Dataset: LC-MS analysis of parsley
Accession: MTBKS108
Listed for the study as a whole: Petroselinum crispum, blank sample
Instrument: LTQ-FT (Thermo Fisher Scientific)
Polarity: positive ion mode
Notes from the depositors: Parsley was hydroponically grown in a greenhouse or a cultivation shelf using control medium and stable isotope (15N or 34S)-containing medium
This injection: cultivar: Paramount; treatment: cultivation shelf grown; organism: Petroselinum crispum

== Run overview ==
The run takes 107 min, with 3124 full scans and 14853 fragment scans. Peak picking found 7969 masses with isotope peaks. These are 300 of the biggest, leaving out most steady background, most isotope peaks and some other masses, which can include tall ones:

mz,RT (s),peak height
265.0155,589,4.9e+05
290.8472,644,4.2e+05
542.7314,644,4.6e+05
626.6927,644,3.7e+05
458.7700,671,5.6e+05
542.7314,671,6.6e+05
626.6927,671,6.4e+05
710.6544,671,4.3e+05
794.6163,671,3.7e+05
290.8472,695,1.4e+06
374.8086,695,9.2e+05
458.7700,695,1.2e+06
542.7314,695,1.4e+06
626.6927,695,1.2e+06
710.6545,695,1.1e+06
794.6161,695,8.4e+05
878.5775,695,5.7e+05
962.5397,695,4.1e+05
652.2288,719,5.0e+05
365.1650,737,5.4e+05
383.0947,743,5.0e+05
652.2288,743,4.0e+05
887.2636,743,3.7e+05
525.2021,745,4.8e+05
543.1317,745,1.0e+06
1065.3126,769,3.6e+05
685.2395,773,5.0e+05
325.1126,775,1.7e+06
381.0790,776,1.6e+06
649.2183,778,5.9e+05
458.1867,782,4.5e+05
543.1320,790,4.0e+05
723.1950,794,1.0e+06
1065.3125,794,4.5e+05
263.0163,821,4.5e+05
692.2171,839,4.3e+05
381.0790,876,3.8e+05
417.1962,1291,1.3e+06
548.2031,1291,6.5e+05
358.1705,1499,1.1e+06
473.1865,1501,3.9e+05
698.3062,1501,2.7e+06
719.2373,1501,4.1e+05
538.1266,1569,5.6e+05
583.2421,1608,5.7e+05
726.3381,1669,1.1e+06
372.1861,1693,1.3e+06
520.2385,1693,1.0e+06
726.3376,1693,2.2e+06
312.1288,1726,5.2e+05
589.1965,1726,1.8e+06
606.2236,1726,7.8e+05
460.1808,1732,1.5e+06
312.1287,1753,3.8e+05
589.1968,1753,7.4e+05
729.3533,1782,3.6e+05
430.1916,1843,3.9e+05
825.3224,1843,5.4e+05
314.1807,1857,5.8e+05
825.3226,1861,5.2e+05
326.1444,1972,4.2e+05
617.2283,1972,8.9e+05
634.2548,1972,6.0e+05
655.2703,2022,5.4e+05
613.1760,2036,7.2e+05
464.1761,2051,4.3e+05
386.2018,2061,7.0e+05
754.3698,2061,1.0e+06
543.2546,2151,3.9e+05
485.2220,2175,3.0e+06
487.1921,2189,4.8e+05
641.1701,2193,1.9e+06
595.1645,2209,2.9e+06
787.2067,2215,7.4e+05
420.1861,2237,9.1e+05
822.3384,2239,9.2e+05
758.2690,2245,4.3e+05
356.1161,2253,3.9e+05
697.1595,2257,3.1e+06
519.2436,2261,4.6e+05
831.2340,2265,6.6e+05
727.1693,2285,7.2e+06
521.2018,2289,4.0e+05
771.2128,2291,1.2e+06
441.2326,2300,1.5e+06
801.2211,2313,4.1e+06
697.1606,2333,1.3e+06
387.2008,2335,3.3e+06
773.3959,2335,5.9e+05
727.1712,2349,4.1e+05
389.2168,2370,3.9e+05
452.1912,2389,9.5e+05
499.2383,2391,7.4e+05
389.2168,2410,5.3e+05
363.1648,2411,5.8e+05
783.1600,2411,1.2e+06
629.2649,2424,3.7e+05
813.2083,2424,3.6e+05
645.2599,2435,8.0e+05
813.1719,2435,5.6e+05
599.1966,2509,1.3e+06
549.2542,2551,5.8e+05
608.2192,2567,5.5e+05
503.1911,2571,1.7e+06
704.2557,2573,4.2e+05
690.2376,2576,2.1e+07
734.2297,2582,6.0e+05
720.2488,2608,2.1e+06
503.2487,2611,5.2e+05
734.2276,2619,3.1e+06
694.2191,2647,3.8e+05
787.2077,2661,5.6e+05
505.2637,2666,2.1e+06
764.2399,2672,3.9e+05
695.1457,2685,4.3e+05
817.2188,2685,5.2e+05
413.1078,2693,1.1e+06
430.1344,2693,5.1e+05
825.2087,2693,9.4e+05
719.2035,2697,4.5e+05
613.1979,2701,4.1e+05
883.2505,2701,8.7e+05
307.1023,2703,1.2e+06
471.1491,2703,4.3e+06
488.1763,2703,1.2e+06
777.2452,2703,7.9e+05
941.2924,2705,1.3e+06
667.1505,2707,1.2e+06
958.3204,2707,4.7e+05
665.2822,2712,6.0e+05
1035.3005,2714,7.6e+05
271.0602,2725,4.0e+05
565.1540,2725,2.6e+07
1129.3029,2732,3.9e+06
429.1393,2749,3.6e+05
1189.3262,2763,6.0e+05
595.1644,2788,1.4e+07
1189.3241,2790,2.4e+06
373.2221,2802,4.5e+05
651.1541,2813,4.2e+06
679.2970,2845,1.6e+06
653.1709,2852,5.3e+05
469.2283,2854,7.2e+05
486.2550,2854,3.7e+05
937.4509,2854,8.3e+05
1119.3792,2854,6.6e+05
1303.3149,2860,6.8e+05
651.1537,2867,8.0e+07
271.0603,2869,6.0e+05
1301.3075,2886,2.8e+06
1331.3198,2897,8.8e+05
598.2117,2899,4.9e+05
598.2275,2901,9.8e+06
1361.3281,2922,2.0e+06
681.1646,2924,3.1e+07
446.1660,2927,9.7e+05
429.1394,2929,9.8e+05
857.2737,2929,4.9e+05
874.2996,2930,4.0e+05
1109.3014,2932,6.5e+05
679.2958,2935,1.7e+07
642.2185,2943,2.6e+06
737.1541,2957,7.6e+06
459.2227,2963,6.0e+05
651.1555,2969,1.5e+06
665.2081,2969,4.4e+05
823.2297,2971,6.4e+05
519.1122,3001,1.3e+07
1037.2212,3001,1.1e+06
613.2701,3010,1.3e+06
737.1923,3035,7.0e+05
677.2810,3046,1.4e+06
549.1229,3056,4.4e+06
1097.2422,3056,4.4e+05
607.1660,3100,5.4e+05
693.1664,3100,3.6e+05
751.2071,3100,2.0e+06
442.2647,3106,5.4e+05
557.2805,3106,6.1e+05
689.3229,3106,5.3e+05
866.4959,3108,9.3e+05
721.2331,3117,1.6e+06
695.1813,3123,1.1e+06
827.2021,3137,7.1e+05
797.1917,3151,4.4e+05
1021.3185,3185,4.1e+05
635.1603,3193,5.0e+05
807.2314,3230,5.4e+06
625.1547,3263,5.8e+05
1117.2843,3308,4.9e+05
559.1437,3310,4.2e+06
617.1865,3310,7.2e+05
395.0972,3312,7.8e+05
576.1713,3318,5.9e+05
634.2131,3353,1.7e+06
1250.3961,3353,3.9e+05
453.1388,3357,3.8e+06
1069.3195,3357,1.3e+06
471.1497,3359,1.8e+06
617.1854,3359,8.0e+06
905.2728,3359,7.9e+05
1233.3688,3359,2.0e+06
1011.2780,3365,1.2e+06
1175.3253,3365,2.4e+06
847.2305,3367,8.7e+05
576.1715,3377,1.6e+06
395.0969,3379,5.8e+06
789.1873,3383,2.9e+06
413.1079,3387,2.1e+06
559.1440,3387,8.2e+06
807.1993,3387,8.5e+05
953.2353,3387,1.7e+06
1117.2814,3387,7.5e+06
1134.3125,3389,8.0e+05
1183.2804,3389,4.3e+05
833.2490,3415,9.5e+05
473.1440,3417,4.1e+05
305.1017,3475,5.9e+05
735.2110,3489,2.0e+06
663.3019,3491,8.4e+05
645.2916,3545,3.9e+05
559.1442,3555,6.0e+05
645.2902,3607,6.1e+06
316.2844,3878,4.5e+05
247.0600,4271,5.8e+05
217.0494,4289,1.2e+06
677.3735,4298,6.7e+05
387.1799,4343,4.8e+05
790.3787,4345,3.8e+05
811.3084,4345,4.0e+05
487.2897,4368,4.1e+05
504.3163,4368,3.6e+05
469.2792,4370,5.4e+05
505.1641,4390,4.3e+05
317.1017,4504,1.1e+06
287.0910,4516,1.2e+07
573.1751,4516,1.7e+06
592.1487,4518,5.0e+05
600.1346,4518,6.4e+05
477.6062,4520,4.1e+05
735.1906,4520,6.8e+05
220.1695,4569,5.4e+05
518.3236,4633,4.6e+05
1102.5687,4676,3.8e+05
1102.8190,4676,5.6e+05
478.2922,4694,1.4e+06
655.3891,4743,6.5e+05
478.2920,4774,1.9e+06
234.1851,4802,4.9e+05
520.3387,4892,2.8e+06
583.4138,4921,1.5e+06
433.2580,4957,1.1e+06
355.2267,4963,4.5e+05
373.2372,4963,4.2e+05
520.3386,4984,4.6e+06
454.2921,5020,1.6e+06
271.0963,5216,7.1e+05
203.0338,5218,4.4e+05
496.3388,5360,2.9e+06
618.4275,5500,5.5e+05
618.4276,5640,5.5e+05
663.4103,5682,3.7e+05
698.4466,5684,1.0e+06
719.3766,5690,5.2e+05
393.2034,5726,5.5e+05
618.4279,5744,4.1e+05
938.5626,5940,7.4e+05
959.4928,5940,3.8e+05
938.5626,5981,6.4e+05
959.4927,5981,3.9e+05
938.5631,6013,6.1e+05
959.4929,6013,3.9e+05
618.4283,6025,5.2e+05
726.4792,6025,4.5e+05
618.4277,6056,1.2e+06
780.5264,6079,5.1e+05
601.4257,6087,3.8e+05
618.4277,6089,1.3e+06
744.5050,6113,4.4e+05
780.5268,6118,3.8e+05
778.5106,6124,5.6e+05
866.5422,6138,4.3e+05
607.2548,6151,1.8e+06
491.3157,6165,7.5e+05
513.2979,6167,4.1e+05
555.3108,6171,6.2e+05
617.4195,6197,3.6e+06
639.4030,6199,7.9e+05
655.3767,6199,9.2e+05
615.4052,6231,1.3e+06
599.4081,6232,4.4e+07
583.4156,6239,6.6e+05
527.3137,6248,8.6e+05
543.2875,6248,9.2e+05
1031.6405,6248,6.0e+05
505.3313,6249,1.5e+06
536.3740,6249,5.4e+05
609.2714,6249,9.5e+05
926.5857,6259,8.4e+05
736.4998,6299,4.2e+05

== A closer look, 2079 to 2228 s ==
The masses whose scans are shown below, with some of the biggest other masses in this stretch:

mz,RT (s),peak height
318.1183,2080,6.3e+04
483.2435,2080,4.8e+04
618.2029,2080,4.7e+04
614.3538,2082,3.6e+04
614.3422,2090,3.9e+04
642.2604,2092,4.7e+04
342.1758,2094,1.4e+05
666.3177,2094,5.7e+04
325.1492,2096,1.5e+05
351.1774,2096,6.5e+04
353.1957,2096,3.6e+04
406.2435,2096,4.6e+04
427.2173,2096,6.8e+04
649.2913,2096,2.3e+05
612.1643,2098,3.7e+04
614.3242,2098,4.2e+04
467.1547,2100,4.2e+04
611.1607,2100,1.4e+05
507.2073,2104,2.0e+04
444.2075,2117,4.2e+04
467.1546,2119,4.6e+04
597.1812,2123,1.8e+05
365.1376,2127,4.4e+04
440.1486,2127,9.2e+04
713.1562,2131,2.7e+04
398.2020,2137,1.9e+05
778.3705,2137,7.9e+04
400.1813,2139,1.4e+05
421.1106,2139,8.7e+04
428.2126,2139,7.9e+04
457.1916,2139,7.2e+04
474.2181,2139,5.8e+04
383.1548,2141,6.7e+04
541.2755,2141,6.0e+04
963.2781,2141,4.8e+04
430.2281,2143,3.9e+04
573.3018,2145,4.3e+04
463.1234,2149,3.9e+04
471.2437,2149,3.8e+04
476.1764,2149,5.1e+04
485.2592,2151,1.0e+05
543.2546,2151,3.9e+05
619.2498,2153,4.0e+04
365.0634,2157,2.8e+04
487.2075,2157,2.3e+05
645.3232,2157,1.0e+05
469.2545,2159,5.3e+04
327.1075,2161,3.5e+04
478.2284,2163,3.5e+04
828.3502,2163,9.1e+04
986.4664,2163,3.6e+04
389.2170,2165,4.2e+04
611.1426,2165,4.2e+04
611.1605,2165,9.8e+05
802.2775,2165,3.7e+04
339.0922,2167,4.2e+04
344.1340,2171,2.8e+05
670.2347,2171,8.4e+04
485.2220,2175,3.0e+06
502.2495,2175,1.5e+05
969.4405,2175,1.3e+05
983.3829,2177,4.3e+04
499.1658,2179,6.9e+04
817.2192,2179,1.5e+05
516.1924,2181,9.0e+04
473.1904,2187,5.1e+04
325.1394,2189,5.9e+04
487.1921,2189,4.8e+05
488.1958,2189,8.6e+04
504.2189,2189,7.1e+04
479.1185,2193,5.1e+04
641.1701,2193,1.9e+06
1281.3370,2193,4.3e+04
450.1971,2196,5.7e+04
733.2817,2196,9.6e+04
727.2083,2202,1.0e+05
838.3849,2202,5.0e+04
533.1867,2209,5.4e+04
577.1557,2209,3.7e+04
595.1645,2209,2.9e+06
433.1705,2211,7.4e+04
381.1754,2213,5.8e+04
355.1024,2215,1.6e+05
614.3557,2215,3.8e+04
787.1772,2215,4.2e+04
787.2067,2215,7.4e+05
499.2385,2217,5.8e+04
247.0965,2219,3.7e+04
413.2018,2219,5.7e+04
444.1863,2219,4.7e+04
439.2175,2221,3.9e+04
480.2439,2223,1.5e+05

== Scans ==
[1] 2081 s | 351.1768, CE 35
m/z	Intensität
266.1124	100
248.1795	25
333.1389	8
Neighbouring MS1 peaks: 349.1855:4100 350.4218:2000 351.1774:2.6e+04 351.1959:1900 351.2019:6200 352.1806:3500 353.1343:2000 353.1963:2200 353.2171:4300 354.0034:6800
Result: Formula candidates: C15H31N2O3S2+, score 0.31.

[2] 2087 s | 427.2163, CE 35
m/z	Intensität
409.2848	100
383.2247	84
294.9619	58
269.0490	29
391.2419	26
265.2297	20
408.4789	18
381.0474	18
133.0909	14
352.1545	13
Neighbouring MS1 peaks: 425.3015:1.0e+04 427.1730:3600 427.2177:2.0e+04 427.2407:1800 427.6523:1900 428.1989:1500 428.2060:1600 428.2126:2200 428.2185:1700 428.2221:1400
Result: Ion C17H32N4NaO7+, likely [M+Na]+ of C17H32N4O7; structure open. Some main peaks are unassigned, so the spectrum may be mixed.

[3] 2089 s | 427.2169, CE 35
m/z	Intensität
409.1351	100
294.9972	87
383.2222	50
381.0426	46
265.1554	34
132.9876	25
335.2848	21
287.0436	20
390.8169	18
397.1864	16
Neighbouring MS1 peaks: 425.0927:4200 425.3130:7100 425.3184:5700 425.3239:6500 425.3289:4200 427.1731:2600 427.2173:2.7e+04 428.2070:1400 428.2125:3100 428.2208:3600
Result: Tentative composition C17H32N4NaO7+. This scan alone may not settle the call. Some main peaks are unassigned, so the spectrum may be mixed.

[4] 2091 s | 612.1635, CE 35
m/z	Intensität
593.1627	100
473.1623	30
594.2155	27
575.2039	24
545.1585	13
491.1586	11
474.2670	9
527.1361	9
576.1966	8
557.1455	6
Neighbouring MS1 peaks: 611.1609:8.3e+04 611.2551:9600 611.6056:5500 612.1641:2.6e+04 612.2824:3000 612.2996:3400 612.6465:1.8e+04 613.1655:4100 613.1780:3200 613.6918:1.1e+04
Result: Tentative composition C27H31O16+. What was isolated is the M+1 isotope of that ion. The spectrum may be mixed.

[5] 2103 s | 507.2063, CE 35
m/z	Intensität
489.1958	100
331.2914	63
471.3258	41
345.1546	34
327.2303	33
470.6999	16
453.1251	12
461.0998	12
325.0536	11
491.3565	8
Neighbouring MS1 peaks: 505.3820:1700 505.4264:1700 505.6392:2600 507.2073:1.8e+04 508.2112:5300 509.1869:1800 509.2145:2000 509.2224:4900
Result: Precursor loses H2O to 489.1958, C6H10O5 to 345.1546.

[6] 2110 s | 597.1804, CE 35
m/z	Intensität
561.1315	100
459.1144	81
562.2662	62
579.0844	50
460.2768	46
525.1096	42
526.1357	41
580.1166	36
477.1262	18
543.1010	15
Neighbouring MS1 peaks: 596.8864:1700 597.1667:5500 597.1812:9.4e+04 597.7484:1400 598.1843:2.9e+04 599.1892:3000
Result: Tentative composition C27H33O15+. This scan alone may not settle the call. Some main peaks are unassigned, so the spectrum may be mixed.

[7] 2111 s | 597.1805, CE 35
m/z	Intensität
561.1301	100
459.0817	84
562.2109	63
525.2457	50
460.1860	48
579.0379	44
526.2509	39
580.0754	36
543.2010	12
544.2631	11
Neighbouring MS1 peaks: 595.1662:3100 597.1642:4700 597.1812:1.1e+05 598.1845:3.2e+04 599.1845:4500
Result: Tentative composition C27H33O15+. This scan alone may not settle the call. Some main peaks are unassigned, so the spectrum may be mixed.

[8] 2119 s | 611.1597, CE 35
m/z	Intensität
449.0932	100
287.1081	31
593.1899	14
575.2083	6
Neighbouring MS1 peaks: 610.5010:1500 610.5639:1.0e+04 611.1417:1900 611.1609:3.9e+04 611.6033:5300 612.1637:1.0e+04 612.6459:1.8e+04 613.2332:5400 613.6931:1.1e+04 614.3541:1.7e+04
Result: Tentative composition C27H31O16+. (p = 0.65).
Annotated peaks:
449.0932 C17H21O14+ (C10H10O2 lost)

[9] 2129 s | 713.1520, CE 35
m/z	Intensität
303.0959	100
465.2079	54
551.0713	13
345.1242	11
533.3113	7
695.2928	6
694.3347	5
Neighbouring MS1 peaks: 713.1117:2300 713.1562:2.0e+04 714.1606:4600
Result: Formula candidates: C25H33N2O22+, score 0.13.

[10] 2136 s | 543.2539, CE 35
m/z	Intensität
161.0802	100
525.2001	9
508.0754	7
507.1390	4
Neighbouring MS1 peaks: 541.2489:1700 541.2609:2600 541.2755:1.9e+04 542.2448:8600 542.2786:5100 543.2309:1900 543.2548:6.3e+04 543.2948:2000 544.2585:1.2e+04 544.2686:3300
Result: Formula candidates: C25H39N2O11+, score 0.17.

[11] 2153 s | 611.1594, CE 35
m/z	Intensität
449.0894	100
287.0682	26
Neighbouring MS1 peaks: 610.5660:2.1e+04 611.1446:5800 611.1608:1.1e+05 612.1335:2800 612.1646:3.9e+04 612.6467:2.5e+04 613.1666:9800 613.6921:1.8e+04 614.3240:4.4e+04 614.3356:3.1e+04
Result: Composition C27H31O16+; not identified further. This scan alone may not settle the call.

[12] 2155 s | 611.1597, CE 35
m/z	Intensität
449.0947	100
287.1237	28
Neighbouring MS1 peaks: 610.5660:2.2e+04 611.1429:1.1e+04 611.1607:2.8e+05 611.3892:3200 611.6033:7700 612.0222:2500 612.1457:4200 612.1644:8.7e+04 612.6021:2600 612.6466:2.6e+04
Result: Composition C27H31O16+; not identified further. This scan alone may not settle the call. (p = 0.95).
Annotated peaks:
449.0947 C17H21O14+ (C10H10O2 lost)

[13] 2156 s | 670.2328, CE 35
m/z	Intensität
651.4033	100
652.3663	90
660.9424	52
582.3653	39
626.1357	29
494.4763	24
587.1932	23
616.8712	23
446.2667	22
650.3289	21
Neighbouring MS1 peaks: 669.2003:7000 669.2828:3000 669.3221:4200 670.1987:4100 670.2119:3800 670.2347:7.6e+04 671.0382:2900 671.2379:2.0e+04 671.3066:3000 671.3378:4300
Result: Tentative composition C30H40NO16+. Another ion of the same compound would help confirm this. Some main peaks are unassigned, so the spectrum may be mixed.

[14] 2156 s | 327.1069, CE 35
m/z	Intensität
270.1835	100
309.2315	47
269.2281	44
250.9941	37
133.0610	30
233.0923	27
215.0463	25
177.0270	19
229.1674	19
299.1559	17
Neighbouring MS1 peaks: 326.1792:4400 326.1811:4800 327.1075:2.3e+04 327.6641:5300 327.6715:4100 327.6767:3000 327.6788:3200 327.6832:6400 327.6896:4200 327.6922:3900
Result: Tentative composition C15H19O8+. Another ion of the same compound would help confirm this. Some main peaks are unassigned, so the spectrum may be mixed. The spectrum may be mixed.

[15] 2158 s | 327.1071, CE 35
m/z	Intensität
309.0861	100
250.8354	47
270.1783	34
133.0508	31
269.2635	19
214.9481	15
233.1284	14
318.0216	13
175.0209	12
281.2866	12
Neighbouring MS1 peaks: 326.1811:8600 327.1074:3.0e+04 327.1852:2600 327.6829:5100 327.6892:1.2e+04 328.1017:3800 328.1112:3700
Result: Tentative composition C15H19O8+. Another ion of the same compound would help confirm this. Some main peaks are unassigned, so the spectrum may be mixed.

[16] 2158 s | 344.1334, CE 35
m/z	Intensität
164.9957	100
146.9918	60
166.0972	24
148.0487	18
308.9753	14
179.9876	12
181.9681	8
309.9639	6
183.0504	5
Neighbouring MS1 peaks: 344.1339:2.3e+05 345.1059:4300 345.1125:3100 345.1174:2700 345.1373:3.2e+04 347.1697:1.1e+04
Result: Composition C15H22NO8+; not identified further. This scan alone may not settle the call. Some main peaks are unassigned, so the spectrum may be mixed.

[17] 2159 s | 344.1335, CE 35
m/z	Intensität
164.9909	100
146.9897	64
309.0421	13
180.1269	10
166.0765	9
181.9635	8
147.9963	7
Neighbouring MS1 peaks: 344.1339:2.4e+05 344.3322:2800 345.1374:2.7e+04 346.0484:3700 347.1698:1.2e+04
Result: Composition C15H22NO8+; not identified further. This scan alone may not settle the call. (p = 0.95)

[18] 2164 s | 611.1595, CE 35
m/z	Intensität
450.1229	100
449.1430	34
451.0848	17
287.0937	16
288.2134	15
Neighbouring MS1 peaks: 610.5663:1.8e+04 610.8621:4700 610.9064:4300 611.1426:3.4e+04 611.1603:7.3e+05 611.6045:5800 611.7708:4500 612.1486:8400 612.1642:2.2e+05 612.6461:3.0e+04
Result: Tentative composition C27H31O16+.

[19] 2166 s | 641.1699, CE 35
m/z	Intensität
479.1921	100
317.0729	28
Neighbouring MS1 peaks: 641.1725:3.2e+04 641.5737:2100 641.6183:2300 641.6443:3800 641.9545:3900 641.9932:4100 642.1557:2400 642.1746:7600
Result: Formula candidates: C28H33O17+, score 0.85. Top candidate: [M+H]+ of C28H32O17. Under C28H33O17+: fragments: 479.1921 C24H31O10+, 317.0729 C9H17O12+.

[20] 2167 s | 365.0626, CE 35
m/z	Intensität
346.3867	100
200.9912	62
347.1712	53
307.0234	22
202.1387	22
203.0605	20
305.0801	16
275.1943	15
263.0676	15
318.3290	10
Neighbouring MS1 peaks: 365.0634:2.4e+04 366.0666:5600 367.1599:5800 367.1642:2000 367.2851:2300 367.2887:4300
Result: Tentative composition C15H18KO8+. Another ion of the same compound would help confirm this. Some main peaks are unassigned, so the spectrum may be mixed.

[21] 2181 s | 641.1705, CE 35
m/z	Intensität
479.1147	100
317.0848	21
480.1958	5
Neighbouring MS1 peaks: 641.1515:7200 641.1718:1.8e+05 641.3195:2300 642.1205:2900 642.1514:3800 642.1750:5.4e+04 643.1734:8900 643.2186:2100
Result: Tentative composition C28H33O17+. This scan alone may not settle the call.

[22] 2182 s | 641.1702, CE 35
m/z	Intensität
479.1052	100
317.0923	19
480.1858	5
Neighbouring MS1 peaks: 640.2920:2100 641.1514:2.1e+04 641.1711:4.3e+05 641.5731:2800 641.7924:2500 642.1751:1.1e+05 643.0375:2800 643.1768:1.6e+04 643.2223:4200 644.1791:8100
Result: Tentative composition C28H33O17+. This scan alone may not settle the call. (p = 0.83).
Possible structures for C28H33O17 [M]+ (probability):
Petunidin 3,5-O-diglucoside, COc1cc(-c2[o+]c3cc(O)cc(OC4OC(CO)C(O)C(O)C4O)c3cc2OC2OC(CO)C(O)C(O)C2O)cc(O)c1O (0.21)
COc1cc(-c2[o+]c3cc(OC4OC(CO)C(O)C(O)C4O)cc(O)c3cc2OC2OC(CO)C(O)C(O)C2O)cc(O)c1O (0.04)
other (0.75)
Annotated peaks:
479.1052 C18H23O15+ (C10H10O2 lost)

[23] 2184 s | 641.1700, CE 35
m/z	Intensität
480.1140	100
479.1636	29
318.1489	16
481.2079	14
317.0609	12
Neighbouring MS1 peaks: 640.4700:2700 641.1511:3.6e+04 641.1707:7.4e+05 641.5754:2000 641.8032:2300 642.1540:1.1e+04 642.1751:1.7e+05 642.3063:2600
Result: Tentative composition C28H33O17+. This scan alone may not settle the call.

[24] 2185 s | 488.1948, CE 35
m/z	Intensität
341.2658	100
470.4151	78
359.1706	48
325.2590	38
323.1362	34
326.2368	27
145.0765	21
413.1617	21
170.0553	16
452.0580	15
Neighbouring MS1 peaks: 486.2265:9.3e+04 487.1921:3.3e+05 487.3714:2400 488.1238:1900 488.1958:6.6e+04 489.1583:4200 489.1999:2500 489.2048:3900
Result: Precursor loses C2H5NO2 to 413.1617. Small ions: 145.0765 C9H9N2+.

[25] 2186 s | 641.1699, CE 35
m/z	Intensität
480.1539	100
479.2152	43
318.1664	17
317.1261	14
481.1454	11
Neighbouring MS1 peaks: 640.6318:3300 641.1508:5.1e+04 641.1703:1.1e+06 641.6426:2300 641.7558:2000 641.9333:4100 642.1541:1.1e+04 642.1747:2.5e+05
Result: Tentative composition C28H33O17+. This scan alone may not settle the call. Some main peaks are unassigned, so the spectrum may be mixed.

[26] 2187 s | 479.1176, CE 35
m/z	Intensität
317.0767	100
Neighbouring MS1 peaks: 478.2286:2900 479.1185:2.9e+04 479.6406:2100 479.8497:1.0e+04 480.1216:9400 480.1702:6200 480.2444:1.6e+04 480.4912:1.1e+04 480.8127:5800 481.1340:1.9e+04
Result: Tentative composition C22H23O12+. Possibly formed in the source. Some main peaks are unassigned, so the spectrum may be mixed.

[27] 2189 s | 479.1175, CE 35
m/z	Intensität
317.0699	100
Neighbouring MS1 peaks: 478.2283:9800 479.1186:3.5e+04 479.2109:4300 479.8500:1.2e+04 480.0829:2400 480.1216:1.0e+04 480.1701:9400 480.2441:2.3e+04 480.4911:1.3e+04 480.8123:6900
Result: Tentative composition C22H23O12+. Possibly formed in the source.

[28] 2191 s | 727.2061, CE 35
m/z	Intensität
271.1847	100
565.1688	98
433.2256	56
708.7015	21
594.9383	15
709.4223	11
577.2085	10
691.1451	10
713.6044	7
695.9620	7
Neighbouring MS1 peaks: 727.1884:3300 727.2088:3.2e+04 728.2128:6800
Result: Formula candidates: C24H43N2O21S+, score 0.25.

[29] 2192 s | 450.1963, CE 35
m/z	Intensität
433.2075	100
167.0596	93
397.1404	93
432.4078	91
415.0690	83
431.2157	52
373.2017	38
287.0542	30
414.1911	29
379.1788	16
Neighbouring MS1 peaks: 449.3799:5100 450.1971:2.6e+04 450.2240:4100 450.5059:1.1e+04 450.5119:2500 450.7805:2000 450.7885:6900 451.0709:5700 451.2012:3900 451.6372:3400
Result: Unassigned. The spectrum may be mixed.

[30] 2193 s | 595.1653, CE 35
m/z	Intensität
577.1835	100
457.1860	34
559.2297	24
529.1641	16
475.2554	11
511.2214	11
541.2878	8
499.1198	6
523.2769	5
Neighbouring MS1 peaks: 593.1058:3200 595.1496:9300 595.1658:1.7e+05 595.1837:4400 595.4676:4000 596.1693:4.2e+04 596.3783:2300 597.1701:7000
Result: Tentative composition C27H31O15+. Some main peaks are unassigned, so the spectrum may be mixed.

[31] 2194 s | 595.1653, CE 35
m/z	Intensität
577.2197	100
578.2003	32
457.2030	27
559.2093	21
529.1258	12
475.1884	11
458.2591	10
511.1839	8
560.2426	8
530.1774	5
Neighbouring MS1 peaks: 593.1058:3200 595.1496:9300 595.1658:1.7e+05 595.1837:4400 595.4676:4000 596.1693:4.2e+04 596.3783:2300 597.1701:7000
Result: Tentative composition C27H31O15+. This scan alone may not settle the call. Some main peaks are unassigned, so the spectrum may be mixed.

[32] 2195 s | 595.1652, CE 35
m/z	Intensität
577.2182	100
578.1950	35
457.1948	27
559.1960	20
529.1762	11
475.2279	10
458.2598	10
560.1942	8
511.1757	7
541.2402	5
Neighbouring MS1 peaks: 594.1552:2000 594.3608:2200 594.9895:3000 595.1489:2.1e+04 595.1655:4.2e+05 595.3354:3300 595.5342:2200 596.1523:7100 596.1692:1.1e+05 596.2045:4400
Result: Tentative composition C27H31O15+. This scan alone may not settle the call. Some main peaks are unassigned, so the spectrum may be mixed.

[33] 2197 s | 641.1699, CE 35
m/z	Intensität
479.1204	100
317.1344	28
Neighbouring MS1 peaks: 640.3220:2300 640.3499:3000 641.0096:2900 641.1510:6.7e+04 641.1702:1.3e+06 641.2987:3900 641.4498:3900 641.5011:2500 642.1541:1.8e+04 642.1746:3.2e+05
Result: Tentative composition C28H33O17+. This scan alone may not settle the call. (p = 0.70).
Possible structures for C28H33O17 [M]+ (probability):
Petunidin 3,5-O-diglucoside, COc1cc(-c2[o+]c3cc(O)cc(OC4OC(CO)C(O)C(O)C4O)c3cc2OC2OC(CO)C(O)C(O)C2O)cc(O)c1O (0.18)
COc1cc(-c2[o+]c3cc(OC4OC(CO)C(O)C(O)C4O)cc(O)c3cc2OC2OC(CO)C(O)C(O)C2O)cc(O)c1O (0.03)
other (0.79)
Annotated peaks:
479.1204 C22H23O12+ (C6H10O5 lost)

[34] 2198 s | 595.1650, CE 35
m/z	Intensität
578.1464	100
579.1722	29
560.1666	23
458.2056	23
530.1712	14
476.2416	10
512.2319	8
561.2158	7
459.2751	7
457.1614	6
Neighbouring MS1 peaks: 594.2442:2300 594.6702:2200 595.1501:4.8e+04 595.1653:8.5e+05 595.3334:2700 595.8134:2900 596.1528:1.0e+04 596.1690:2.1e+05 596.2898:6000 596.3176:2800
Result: Tentative composition C27H31O15+. This scan alone may not settle the call.

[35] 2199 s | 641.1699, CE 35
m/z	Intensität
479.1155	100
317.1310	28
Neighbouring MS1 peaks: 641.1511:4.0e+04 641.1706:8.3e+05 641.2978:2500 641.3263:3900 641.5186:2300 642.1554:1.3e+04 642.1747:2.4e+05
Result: Tentative composition C28H33O17+. This scan alone may not settle the call.

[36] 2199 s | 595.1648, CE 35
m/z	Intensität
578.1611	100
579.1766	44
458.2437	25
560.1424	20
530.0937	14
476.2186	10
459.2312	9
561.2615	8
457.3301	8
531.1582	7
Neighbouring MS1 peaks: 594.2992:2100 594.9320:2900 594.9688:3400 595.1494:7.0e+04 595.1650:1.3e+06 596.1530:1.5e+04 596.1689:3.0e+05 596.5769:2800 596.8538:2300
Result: Tentative composition C27H31O15+.

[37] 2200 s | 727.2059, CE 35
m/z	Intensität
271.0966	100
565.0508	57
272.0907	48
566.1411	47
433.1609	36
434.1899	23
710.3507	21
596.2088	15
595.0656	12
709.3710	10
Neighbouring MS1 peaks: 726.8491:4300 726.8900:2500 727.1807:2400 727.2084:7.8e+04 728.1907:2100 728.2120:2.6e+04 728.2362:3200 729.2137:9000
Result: Formula candidates: C26H40N4O18P+, score 0.09.

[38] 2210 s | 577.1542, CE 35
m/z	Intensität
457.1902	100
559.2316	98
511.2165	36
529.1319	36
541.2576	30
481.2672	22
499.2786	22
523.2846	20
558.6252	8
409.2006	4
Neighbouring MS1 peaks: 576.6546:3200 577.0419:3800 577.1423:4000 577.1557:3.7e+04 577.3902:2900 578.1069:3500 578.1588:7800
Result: Tentative composition C27H29O14+. Another ion of the same compound would help confirm this. Some main peaks are unassigned, so the spectrum may be mixed.

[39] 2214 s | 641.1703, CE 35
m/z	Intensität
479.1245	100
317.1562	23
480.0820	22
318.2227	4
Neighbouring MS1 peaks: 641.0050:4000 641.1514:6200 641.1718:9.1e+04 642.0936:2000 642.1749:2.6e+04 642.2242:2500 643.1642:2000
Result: Tentative composition C28H33O17+. This scan alone may not settle the call.

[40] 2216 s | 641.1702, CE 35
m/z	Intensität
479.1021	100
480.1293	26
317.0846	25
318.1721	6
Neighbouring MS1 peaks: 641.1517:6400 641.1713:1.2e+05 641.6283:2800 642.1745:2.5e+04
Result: Formula candidates: C32H35O10P2+, score 0.53. Top candidate: [M+H]+ of C32H34O10P2.

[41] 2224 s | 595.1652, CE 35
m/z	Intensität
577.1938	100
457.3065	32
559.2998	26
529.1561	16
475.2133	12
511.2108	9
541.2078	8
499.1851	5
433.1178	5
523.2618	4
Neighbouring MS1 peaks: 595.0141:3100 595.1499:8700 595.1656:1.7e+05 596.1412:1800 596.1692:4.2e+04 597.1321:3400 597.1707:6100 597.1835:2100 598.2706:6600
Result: Tentative composition C27H31O15+. This scan alone may not settle the call. Some main peaks are unassigned, so the spectrum may be mixed.

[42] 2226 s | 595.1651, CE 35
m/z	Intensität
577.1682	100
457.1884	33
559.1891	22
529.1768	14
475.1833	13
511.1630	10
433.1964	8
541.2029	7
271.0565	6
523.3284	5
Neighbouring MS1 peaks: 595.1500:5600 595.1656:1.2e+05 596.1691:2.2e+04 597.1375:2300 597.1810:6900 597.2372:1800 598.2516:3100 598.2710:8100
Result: Tentative composition C27H31O15+. This scan alone may not settle the call. Some main peaks are unassigned, so the spectrum may be mixed.

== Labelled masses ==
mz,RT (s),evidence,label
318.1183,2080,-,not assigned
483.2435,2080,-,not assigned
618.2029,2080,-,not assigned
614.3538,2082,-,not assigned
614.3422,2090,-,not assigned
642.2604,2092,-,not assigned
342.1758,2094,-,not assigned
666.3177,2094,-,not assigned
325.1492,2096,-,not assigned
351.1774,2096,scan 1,not assigned
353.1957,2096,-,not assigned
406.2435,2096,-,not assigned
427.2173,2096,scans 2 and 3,probably C17H32N4O7 [M+Na]+ (the spectrum may be mixed)
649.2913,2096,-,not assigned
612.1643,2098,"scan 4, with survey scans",probably an isotope peak of 611.1607
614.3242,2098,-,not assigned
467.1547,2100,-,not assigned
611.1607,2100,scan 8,tentatively C27H31O16+
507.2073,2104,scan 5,not assigned
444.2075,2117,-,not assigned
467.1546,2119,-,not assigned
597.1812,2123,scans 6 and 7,tentatively C27H33O15+ (the spectrum may be mixed)
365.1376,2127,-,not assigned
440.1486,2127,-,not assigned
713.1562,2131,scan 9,not assigned
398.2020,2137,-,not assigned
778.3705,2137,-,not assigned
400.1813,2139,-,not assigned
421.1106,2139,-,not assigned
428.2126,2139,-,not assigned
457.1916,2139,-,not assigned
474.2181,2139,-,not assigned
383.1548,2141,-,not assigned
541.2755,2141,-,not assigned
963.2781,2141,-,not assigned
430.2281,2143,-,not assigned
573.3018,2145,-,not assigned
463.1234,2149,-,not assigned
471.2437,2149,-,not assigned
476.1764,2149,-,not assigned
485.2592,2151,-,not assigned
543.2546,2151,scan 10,not assigned
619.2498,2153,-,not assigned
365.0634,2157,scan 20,tentatively C15H18KO8+ (the spectrum may be mixed)
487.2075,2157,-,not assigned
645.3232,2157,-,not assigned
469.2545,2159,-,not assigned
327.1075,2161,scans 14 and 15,tentatively C15H19O8+ (the spectrum may be mixed)
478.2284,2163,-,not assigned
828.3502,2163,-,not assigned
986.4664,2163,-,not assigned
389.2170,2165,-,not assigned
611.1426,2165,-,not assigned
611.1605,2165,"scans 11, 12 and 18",probably C27H31O16+
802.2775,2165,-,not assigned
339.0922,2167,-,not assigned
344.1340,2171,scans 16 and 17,probably C15H22NO8+ (the spectrum may be mixed)
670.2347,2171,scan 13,tentatively C30H40NO16+ (the spectrum may be mixed)
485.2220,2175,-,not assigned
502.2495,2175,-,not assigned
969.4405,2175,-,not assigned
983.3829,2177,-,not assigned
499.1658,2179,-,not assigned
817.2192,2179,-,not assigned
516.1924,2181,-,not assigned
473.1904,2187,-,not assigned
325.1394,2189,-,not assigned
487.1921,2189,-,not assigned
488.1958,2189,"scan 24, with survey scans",probably an isotope peak of 487.1921
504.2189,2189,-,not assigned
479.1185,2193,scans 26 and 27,tentatively C22H23O12+ (the spectrum may be mixed)
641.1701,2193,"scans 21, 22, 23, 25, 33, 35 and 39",tentatively C28H33O17+
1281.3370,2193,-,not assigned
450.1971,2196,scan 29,not assigned
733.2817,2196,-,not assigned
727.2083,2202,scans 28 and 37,not assigned
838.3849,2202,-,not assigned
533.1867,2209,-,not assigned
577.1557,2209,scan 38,tentatively C27H29O14+ (the spectrum may be mixed)
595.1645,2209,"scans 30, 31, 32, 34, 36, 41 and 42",tentatively C27H31O15+ (the spectrum may be mixed)
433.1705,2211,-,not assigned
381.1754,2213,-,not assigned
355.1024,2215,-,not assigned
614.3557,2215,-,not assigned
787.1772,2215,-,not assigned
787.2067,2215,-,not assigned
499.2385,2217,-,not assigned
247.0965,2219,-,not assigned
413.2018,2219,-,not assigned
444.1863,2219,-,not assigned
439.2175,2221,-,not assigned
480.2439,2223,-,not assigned